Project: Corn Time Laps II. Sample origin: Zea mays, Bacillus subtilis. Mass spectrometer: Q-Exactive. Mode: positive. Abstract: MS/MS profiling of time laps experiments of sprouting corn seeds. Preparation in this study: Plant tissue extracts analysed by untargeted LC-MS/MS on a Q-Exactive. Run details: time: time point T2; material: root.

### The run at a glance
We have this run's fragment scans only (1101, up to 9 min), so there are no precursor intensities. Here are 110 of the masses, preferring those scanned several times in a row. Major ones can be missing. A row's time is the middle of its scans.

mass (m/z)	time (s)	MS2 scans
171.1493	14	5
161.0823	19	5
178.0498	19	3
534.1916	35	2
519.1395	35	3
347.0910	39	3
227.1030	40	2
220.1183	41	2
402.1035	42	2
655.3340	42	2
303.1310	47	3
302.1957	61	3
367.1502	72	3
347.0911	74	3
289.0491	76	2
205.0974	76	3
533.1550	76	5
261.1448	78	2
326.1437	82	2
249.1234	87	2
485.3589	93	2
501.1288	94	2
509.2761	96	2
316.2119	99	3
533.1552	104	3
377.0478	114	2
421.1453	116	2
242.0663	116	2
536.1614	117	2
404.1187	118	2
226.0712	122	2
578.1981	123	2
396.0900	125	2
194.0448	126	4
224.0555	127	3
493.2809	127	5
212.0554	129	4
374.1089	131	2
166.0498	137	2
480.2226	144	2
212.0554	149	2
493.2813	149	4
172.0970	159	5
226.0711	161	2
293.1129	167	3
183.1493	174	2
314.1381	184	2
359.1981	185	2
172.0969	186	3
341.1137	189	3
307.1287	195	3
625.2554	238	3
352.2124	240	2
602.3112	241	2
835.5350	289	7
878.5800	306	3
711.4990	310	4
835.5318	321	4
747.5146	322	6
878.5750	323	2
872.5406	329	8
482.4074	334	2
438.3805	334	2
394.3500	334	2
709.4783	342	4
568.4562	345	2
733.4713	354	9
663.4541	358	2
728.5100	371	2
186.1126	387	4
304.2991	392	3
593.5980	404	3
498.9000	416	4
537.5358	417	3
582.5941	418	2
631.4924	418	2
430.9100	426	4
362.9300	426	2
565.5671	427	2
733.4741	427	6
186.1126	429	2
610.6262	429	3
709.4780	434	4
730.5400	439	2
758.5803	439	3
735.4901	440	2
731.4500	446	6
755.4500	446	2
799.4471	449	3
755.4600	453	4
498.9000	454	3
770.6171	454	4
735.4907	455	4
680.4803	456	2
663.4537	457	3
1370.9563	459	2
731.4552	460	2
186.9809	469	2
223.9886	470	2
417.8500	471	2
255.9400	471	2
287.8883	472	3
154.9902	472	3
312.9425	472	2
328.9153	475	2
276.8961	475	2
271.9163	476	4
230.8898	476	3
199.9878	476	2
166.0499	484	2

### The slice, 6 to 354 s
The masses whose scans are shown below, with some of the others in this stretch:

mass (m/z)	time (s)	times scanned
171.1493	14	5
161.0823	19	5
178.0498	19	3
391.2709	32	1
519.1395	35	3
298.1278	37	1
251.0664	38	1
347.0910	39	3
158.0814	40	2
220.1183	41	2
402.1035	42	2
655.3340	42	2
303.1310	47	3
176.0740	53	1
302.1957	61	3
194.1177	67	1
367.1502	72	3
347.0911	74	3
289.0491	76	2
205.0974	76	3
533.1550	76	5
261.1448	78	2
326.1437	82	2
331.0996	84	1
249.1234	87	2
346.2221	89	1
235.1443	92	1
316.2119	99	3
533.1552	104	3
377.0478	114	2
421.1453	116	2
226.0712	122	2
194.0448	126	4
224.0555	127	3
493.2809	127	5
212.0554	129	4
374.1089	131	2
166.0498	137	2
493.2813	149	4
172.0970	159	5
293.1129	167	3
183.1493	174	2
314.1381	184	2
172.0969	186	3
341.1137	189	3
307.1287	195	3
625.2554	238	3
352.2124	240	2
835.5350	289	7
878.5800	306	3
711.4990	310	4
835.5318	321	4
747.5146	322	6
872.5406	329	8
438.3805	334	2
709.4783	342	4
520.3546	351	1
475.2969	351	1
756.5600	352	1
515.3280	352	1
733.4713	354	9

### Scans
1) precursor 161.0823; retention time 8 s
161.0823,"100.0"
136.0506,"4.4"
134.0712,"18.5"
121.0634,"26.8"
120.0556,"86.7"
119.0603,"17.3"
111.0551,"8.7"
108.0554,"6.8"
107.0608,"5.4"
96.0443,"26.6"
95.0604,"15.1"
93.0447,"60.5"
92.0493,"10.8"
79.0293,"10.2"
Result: Composition C8H9N4+; not identified further. Confidence 1.00.
Annotated peaks: 79.0293 = C4H3N2+ (loss of C4H6N2); 92.0493 = C6H6N+ (loss of C2H3N3); 93.0447 = C5H5N2+ (loss of C3H4N2); 95.0604 = C5H7N2+ (loss of C3H2N2); 107.0608 = C6H7N2+ (loss of C2H2N2); 108.0554 = C5H6N3+ (loss of C3H3N); 119.0603 = C7H7N2+ (loss of CH2N2); 120.0556 = C6H6N3+ (loss of C2H3N); 121.0634 = C6H7N3+•; 134.0712 = C7H8N3+ (loss of HCN); 161.0823 = precursor

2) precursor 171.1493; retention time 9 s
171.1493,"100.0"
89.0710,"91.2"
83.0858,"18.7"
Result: C9H19N2O+; most likely C9H18N2O as [M+H]+. No structure assigned. Confidence 0.93.
Annotated peaks: 83.0858 = C6H11+ (loss of C3H8N2O); 89.0710 = C3H9N2O+ (loss of C6H10); 171.1493 = precursor

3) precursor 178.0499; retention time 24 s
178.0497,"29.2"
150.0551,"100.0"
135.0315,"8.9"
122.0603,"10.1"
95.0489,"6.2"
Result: C9H8NO3+; most likely C9H7NO3 as [M+H]+. No structure assigned. Confidence 0.81.
Candidates for C9H7NO3 [M+H]+, with the chance of each: 5-Methoxyisatin, COc1ccc2c(c1)C(=O)C(=O)N2 (0.18); none of these (0.82)
Annotated peaks: 95.0489 = C6H7O+ (loss of C3HNO2); 122.0603 = C7H8NO+ (loss of C2O2); 150.0551 = C8H8NO2+ (loss of CO); 178.0497 = precursor

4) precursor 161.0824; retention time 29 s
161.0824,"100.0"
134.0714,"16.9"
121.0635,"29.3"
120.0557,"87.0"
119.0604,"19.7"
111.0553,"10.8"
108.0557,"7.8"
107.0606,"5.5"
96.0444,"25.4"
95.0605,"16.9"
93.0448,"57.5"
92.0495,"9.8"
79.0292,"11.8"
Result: Composition C8H9N4+; not identified further. Confidence 1.00.
Annotated peaks: 79.0292 = C4H3N2+ (loss of C4H6N2); 92.0495 = C6H6N+ (loss of C2H3N3); 93.0448 = C5H5N2+ (loss of C3H4N2); 95.0605 = C5H7N2+ (loss of C3H2N2); 107.0606 = C6H7N2+ (loss of C2H2N2); 108.0557 = C5H6N3+ (loss of C3H3N); 119.0604 = C7H7N2+ (loss of CH2N2); 120.0557 = C6H6N3+ (loss of C2H3N); 121.0635 = C6H7N3+•; 134.0714 = C7H8N3+ (loss of HCN); 161.0824 = precursor

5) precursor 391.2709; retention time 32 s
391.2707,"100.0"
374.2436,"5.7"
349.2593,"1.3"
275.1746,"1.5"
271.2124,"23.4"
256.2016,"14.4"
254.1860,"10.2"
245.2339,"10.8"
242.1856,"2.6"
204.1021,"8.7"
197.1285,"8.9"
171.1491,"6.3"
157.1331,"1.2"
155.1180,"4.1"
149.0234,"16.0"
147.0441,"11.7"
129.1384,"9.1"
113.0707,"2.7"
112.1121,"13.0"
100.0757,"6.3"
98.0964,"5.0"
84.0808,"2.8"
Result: C21H35N4O3+; most likely C21H34N4O3 as [M+H]+. No structure assigned. Confidence 0.72.
Annotated peaks: 84.0808 = C5H10N+; 98.0964 = C6H12N+; 100.0757 = C5H10NO+; 112.1121 = C7H14N+; 113.0707 = C5H9N2O+; 129.1384 = C7H17N2+; 147.0441 = C9H7O2+; 149.0234 = C8H5O3+; 155.1180 = C8H15N2O+; 157.1331 = C8H17N2O+; 171.1491 = C9H19N2O+; 197.1285 = C10H17N2O2+; 204.1021 = C12H14NO2+; 242.1856 = C12H24N3O2+; 245.2339 = C12H29N4O+; 254.1860 = C13H24N3O2+; 256.2016 = C13H26N3O2+; 271.2124 = C13H27N4O2+; 275.1746 = C16H23N2O2+; 349.2593 = C19H33N4O2+ (loss of C2H2O); 374.2436 = C21H32N3O3+ (loss of NH3); 391.2707 = precursor

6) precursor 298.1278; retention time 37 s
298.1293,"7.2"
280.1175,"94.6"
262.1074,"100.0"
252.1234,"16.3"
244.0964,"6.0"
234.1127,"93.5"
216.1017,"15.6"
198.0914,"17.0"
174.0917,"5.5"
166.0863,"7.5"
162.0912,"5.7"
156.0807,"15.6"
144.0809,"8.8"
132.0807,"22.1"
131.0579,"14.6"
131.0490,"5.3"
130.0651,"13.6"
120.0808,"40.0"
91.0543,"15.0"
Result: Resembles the [M+H]+ spectrum of a known compound (O=CC(NC(Cc1ccccc1)C(=O)O)C(O)C(O)C(O)CO, m/z 328.1391); the precursor differs by -CH2O. (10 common, 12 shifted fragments) That gives C14H19NO6 ([M+H]+). The formula is firmer than the structure.
Annotated peaks: 91.0543 = C7H7+; 120.0808 = C8H10N+; 130.0651 = C9H8N+; 131.0490 = C9H7O+; 132.0807 = C9H10N+; 144.0809 = C10H10N+; 156.0807 = C11H10N+; 162.0912 = C10H12NO+; 166.0863 = C9H12NO2+; 174.0917 = C11H12NO+; 198.0914 = C13H12NO+; 216.1017 = C13H14NO2+; 234.1127 = C13H16NO3+ (loss of CH2O2 + H2O); 244.0964 = C14H14NO3+ (loss of 3 H2O); 252.1234 = C13H18NO4+ (loss of CH2O2); 262.1074 = C14H16NO4+ (loss of 2 H2O); 280.1175 = C14H18NO5+ (loss of H2O); 298.1293 = precursor

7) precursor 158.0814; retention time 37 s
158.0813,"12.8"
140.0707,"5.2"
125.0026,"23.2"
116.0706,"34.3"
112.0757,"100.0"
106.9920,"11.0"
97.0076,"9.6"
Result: C7H12NO3+; most likely C7H11NO3 as [M+H]+. No structure assigned. Confidence 0.92.
Candidates for C7H11NO3 [M+H]+, with the chance of each: N-acetylproline, CC(=O)N1CCCC1C(=O)O (0.34); none of these (0.66)
Annotated peaks: 112.0757 = C6H10NO+ (loss of CH2O2); 116.0706 = C5H10NO2+ (loss of C2H2O); 140.0707 = C7H10NO2+ (loss of H2O); 158.0813 = precursor

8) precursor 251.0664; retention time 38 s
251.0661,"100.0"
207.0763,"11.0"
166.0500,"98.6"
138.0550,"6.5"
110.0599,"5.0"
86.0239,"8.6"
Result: Formula only (level 4): C11H10N2O5, [M+H]+.
Annotated peaks: 86.0239 = C3H4NO2+; 110.0599 = C6H8NO+; 138.0550 = C7H8NO2+; 166.0500 = C8H8NO3+ (loss of C3H3NO2); 207.0763 = C10H11N2O3+ (loss of CO2); 251.0661 = precursor

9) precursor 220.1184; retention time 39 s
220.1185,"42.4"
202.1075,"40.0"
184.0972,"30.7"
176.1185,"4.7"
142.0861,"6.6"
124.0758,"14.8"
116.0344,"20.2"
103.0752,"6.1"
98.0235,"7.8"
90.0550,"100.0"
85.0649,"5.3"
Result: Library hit: pantothenic acid; C9H17NO5; [M+H]+; CC(C)(CO)C(O)C(=O)NCCC(=O)O.
Annotated peaks: 85.0649 = C5H9O+; 90.0550 = C3H8NO2+; 98.0235 = C4H4NO2+; 103.0752 = C5H11O2+ (piece *C(O)C(C)(C)CO); 116.0344 = C4H6NO3+ (piece *C(=O)NCCC(=O)O); 124.0758 = C7H10NO+; 142.0861 = C7H12NO2+ (loss of C2H6O3); 184.0972 = C9H14NO3+ (loss of 2 H2O); 202.1075 = C9H16NO4+ (loss of H2O); 220.1185 = precursor

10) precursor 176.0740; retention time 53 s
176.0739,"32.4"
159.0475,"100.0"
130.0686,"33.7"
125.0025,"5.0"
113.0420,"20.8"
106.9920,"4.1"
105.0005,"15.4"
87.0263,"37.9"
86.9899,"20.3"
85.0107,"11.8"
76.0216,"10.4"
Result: C7H14NO2S+; most likely C7H13NO2S as [M+H]+. No structure assigned. Confidence 0.98.
Candidates for C7H13NO2S [M+H]+, with the chance of each: 2-propyl-1,3-thiazolidine-4-carboxylic acid, CCCC1NC(C(=O)O)CS1 (0.23); 2-propan-2-yl-1,3-thiazolidine-4-carboxylic acid, CC(C)C1NC(C(=O)O)CS1 (0.07); 5,6-dimethylthiomorpholine-3-carboxylic acid, CC1NC(C(=O)O)CSC1C (0.05); none of these (0.65)
Annotated peaks: 76.0216 = C2H6NS+; 85.0107 = C4H5S+ (loss of C3H9NO2); 86.9899 = C3H3OS+ (loss of C4H11NO); 87.0263 = C4H7S+ (loss of C3H7NO2); 105.0005 = C3H5O2S+ (loss of C4H9N); 113.0420 = C6H9S+ (loss of CH5NO2); 130.0686 = C6H12NS+ (loss of CH2O2); 159.0475 = C7H11O2S+ (loss of NH3); 176.0739 = precursor

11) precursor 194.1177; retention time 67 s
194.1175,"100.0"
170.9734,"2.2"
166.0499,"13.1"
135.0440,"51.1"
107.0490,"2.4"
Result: Composition C11H16NO2+; not identified further. Confidence 0.99.
Annotated peaks: 107.0490 = C7H7O+ (loss of C4H9NO); 135.0440 = C8H7O2+ (loss of C3H9N); 194.1175 = precursor

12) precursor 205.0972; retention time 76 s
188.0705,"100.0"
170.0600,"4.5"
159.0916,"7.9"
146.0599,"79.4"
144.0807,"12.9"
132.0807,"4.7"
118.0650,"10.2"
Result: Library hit: Tryptophan; C11H12N2O2; [M+H]+; c1ccc2[nH]cc(CC(N)C(=O)O)c2c1. Could also be O=C(O)CNCc1c[nH]c2ccccc12.
Annotated peaks: 118.0650 = C8H8N+ (loss of C3H5NO2); 132.0807 = C9H10N+ (loss of C2H3NO2); 144.0807 = C10H10N+ (loss of CH3NO2); 146.0599 = C9H8NO+ (loss of C2H5NO); 159.0916 = C10H11N2+ (loss of CH2O2); 170.0600 = C11H8NO+ (loss of H2O + NH3); 188.0705 = C11H10NO2+ (loss of NH3)

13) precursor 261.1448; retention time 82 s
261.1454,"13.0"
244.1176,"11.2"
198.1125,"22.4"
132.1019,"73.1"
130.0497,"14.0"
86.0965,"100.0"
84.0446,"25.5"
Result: gamma-Glutamylleucine, C11H20N2O5, [M+H]+, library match (level 2). SMILES CC(C)CC(NC(=O)CCC(N)C(=O)O)C(=O)O Regioisomers cannot be ruled out by MS2.
Annotated peaks: 84.0446 = C4H6NO+; 86.0965 = C5H12N+; 130.0497 = C5H8NO3+; 132.1019 = C6H14NO2+; 198.1125 = C10H16NO3+ (loss of CH5NO2); 244.1176 = C11H18NO5+ (loss of NH3); 261.1454 = precursor

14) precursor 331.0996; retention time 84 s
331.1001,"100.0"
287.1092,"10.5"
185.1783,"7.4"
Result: C12H20NaO9+; most likely C12H20O9 as [M+Na]+. No structure assigned. Another ion of the same compound would help confirm this. Confidence 0.92.
Annotated peaks: 287.1092 = C11H20NaO7+ (loss of CO2); 331.1001 = precursor

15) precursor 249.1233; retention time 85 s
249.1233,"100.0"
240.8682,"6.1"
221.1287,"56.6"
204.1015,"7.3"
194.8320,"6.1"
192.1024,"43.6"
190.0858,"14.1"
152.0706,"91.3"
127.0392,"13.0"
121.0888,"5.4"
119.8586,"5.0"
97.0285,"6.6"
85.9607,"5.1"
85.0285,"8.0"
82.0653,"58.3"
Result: C13H17N2O3+; most likely C13H16N2O3 as [M+H]+. No structure assigned. Confidence 0.75.
Annotated peaks: 82.0653 = C5H8N+; 85.0285 = C4H5O2+; 97.0285 = C5H5O2+; 127.0392 = C6H7O3+; 152.0706 = C8H10NO2+ (loss of C5H7NO); 190.0858 = C11H12NO2+ (loss of C2H5NO); 192.1024 = C11H14NO2+ (loss of C2H3NO); 204.1015 = C12H14NO2+ (loss of CH3NO); 221.1287 = C12H17N2O2+ (loss of CO); 249.1233 = precursor

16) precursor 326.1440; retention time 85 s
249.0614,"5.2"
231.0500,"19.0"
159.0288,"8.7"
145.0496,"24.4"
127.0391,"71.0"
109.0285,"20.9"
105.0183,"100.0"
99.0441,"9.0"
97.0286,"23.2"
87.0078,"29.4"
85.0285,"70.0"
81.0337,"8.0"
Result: Comes out with scan 14, and the two masses fit one molecule, C12H20O9, as [M+Na]+ there and [M+NH4]+ here. The ion is then C12H24NO9+.
Candidates for C12H20O9 [M+NH4]+, with the chance of each: CC(C)OC1OC(COC(=O)CC(=O)O)C(O)C(O)C1O (in silico) (0.15); CCCOC1OC(COC(=O)CC(=O)O)C(O)C(O)C1O (in silico) (0.07); none of these (0.78)
Annotated peaks: 81.0337 = C5H5O+; 85.0285 = C4H5O2+; 87.0078 = C3H3O3+; 97.0286 = C5H5O2+; 99.0441 = C5H7O2+; 105.0183 = C3H5O4+; 109.0285 = C6H5O2+; 127.0391 = C6H7O3+; 145.0496 = C6H9O4+; 159.0288 = C6H7O5+; 231.0500 = C9H11O7+; 249.0614 = C9H13O8+

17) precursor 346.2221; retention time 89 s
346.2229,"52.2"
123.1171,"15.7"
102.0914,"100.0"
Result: C17H32NO6+; most likely C17H31NO6 as [M+H]+. No structure assigned. Confidence 0.98.
Candidates for C17H31NO6 [M+H]+, with the chance of each: CC1(C)CC(OC(=O)CCC(=O)OCCO)CC(C)(C)N1CCO (in silico) (0.16); CC1(C)CC(OCCOC(=O)CCC(=O)O)CC(C)(C)N1CCO (in silico) (0.05); none of these (0.79)
Annotated peaks: 102.0914 = C5H12NO+; 123.1171 = C9H15+; 346.2229 = precursor

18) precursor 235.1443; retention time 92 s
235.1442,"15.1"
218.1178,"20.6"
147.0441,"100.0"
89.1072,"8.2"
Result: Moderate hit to Coumaroyl putrescin, C(=O)(C=Cc1ccc(O)cc1)NCCCCN; C13H18N2O2 as [M+H]+. The formula is firmer than the structure.
Annotated peaks: 89.1072 = C4H13N2+; 147.0441 = C9H7O2+ (loss of C4H12N2); 218.1178 = C13H16NO2+ (loss of NH3); 235.1442 = precursor

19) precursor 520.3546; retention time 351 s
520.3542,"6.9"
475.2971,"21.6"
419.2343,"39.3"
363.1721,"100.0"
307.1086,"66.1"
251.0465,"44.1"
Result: [M+NH4]+ of C30H47O4P; best candidate, uncertain: bis(2,4-ditert-butylphenyl) ethyl phosphate, CCOP(=O)(Oc1ccc(C(C)(C)C)cc1C(C)(C)C)Oc1ccc(C(C)(C)C)cc1C(C)(C)C. Confidence 0.65.
Candidates for C30H47O4P [M+NH4]+, with the chance of each: bis(2,4-ditert-butylphenyl) ethyl phosphate, CCOP(=O)(Oc1ccc(C(C)(C)C)cc1C(C)(C)C)Oc1ccc(C(C)(C)C)cc1C(C)(C)C (0.65); none of these (0.35)
Annotated peaks: 251.0465 = C12H12O4P+; 307.1086 = C16H20O4P+; 363.1721 = C20H28O4P+; 419.2343 = C24H36O4P+; 475.2971 = C28H44O4P+ (loss of C2H7N); 520.3542 = precursor

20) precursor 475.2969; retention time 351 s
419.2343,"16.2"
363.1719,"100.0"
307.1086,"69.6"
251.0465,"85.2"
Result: [M+H]+ of C28H43O4P; best candidate, uncertain: bis(2,4-ditert-butylphenyl) hydrogen phosphate, CC(C)(C)c1ccc(OP(=O)(O)Oc2ccc(C(C)(C)C)cc2C(C)(C)C)c(C(C)(C)C)c1. Confidence 0.59. Likely class: Organic phosphoric acids and derivatives.
Candidates for C28H43O4P [M+H]+, with the chance of each: bis(2,4-ditert-butylphenyl) hydrogen phosphate, CC(C)(C)c1ccc(OP(=O)(O)Oc2ccc(C(C)(C)C)cc2C(C)(C)C)c(C(C)(C)C)c1 (0.59); none of these (0.41)
Annotated peaks: 251.0465 = C12H12O4P+; 307.1086 = C16H20O4P+; 363.1719 = C20H28O4P+; 419.2343 = C24H36O4P+ (loss of C4H8)

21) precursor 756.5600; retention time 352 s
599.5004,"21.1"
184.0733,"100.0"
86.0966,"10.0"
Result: Ranked ion formulas (unconfirmed): C40H79NNaO10+ 0.20. By mass alone: 86.0966 C5H12N+.

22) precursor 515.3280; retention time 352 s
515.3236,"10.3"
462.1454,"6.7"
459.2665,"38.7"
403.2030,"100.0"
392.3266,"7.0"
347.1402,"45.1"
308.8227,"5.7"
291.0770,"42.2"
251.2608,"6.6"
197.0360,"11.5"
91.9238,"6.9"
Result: C31H48O4P+; most likely C31H47O4P as [M+H]+. No structure assigned. Confidence 0.82.
Annotated peaks: 197.0360 = C9H10O3P+; 291.0770 = C15H16O4P+; 347.1402 = C19H24O4P+; 403.2030 = C23H32O4P+; 459.2665 = C27H40O4P+ (loss of C4H8); 515.3236 = precursor

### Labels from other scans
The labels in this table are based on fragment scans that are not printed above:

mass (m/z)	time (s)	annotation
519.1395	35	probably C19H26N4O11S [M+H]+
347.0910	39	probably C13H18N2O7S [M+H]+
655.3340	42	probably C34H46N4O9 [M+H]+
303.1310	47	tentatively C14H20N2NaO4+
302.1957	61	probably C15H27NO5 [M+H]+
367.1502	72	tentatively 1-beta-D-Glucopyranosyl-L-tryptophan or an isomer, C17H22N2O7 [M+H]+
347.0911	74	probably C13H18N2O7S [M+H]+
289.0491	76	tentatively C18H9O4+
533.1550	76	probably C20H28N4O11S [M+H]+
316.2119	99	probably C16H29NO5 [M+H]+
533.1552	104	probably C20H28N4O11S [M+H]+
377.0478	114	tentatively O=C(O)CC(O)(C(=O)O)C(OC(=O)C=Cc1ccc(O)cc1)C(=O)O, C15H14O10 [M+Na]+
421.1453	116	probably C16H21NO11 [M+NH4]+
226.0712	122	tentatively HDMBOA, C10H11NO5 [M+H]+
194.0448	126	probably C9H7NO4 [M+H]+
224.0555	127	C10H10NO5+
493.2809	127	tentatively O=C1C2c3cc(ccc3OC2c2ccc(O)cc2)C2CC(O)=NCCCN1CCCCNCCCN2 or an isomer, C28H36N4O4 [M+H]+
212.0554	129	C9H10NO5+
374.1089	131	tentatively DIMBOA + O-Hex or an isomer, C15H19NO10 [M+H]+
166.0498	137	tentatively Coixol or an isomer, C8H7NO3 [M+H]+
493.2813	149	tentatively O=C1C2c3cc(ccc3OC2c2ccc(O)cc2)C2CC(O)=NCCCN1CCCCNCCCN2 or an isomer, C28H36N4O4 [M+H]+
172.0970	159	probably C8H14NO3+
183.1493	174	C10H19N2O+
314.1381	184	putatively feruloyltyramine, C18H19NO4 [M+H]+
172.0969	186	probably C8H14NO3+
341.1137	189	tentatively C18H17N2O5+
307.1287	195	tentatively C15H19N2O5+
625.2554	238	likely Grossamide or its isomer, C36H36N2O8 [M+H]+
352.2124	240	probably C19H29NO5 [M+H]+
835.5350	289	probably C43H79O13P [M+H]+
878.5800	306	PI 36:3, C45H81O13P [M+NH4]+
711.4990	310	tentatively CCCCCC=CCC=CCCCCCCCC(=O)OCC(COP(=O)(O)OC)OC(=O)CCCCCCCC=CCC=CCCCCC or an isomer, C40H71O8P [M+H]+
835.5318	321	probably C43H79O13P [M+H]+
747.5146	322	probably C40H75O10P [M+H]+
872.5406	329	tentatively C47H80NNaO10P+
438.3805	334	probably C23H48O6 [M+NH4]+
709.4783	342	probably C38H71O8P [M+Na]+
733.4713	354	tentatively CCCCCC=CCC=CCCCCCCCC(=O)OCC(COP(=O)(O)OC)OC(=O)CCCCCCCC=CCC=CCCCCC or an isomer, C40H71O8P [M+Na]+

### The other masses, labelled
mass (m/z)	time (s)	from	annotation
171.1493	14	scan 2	probably C9H18N2O [M+H]+
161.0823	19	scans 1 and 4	C8H9N4+
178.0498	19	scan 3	probably C9H7NO3 [M+H]+
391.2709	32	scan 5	probably C21H34N4O3 [M+H]+
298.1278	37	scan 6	probably C14H19NO6 [M+H]+
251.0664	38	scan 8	probably C11H10N2O5 [M+H]+
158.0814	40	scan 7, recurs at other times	probably C7H11NO3 [M+H]+ (perhaps background, or a peak's tail)
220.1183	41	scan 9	putatively pantothenic acid, C9H17NO5 [M+H]+
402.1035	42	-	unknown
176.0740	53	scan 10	probably C7H13NO2S [M+H]+
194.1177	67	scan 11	C11H16NO2+
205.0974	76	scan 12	putatively Tryptophan or an isomer, C11H12N2O2 [M+H]+
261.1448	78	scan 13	putatively gamma-Glutamylleucine or an isomer, C11H20N2O5 [M+H]+
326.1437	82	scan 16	probably C12H20O9 [M+NH4]+
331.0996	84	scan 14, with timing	probably [M+Na]+ of the molecule that gives 326.1437 (C12H20O9)
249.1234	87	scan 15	probably C13H16N2O3 [M+H]+
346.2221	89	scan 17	probably C17H31NO6 [M+H]+
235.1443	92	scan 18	tentatively Coumaroyl putrescin or an isomer, C13H18N2O2 [M+H]+
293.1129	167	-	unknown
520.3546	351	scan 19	tentatively bis(2,4-ditert-butylphenyl) ethyl phosphate, C30H47O4P [M+NH4]+, usually a lab contaminant
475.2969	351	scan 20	tentatively bis(2,4-ditert-butylphenyl) hydrogen phosphate, C28H43O4P [M+H]+, usually a lab contaminant
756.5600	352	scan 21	unknown
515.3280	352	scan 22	probably C31H47O4P [M+H]+

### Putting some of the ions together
- At 82 s, 2 masses probably come from one molecule, C12H20O9: 326.1437 [M+NH4]+ and 331.0996 [M+Na]+.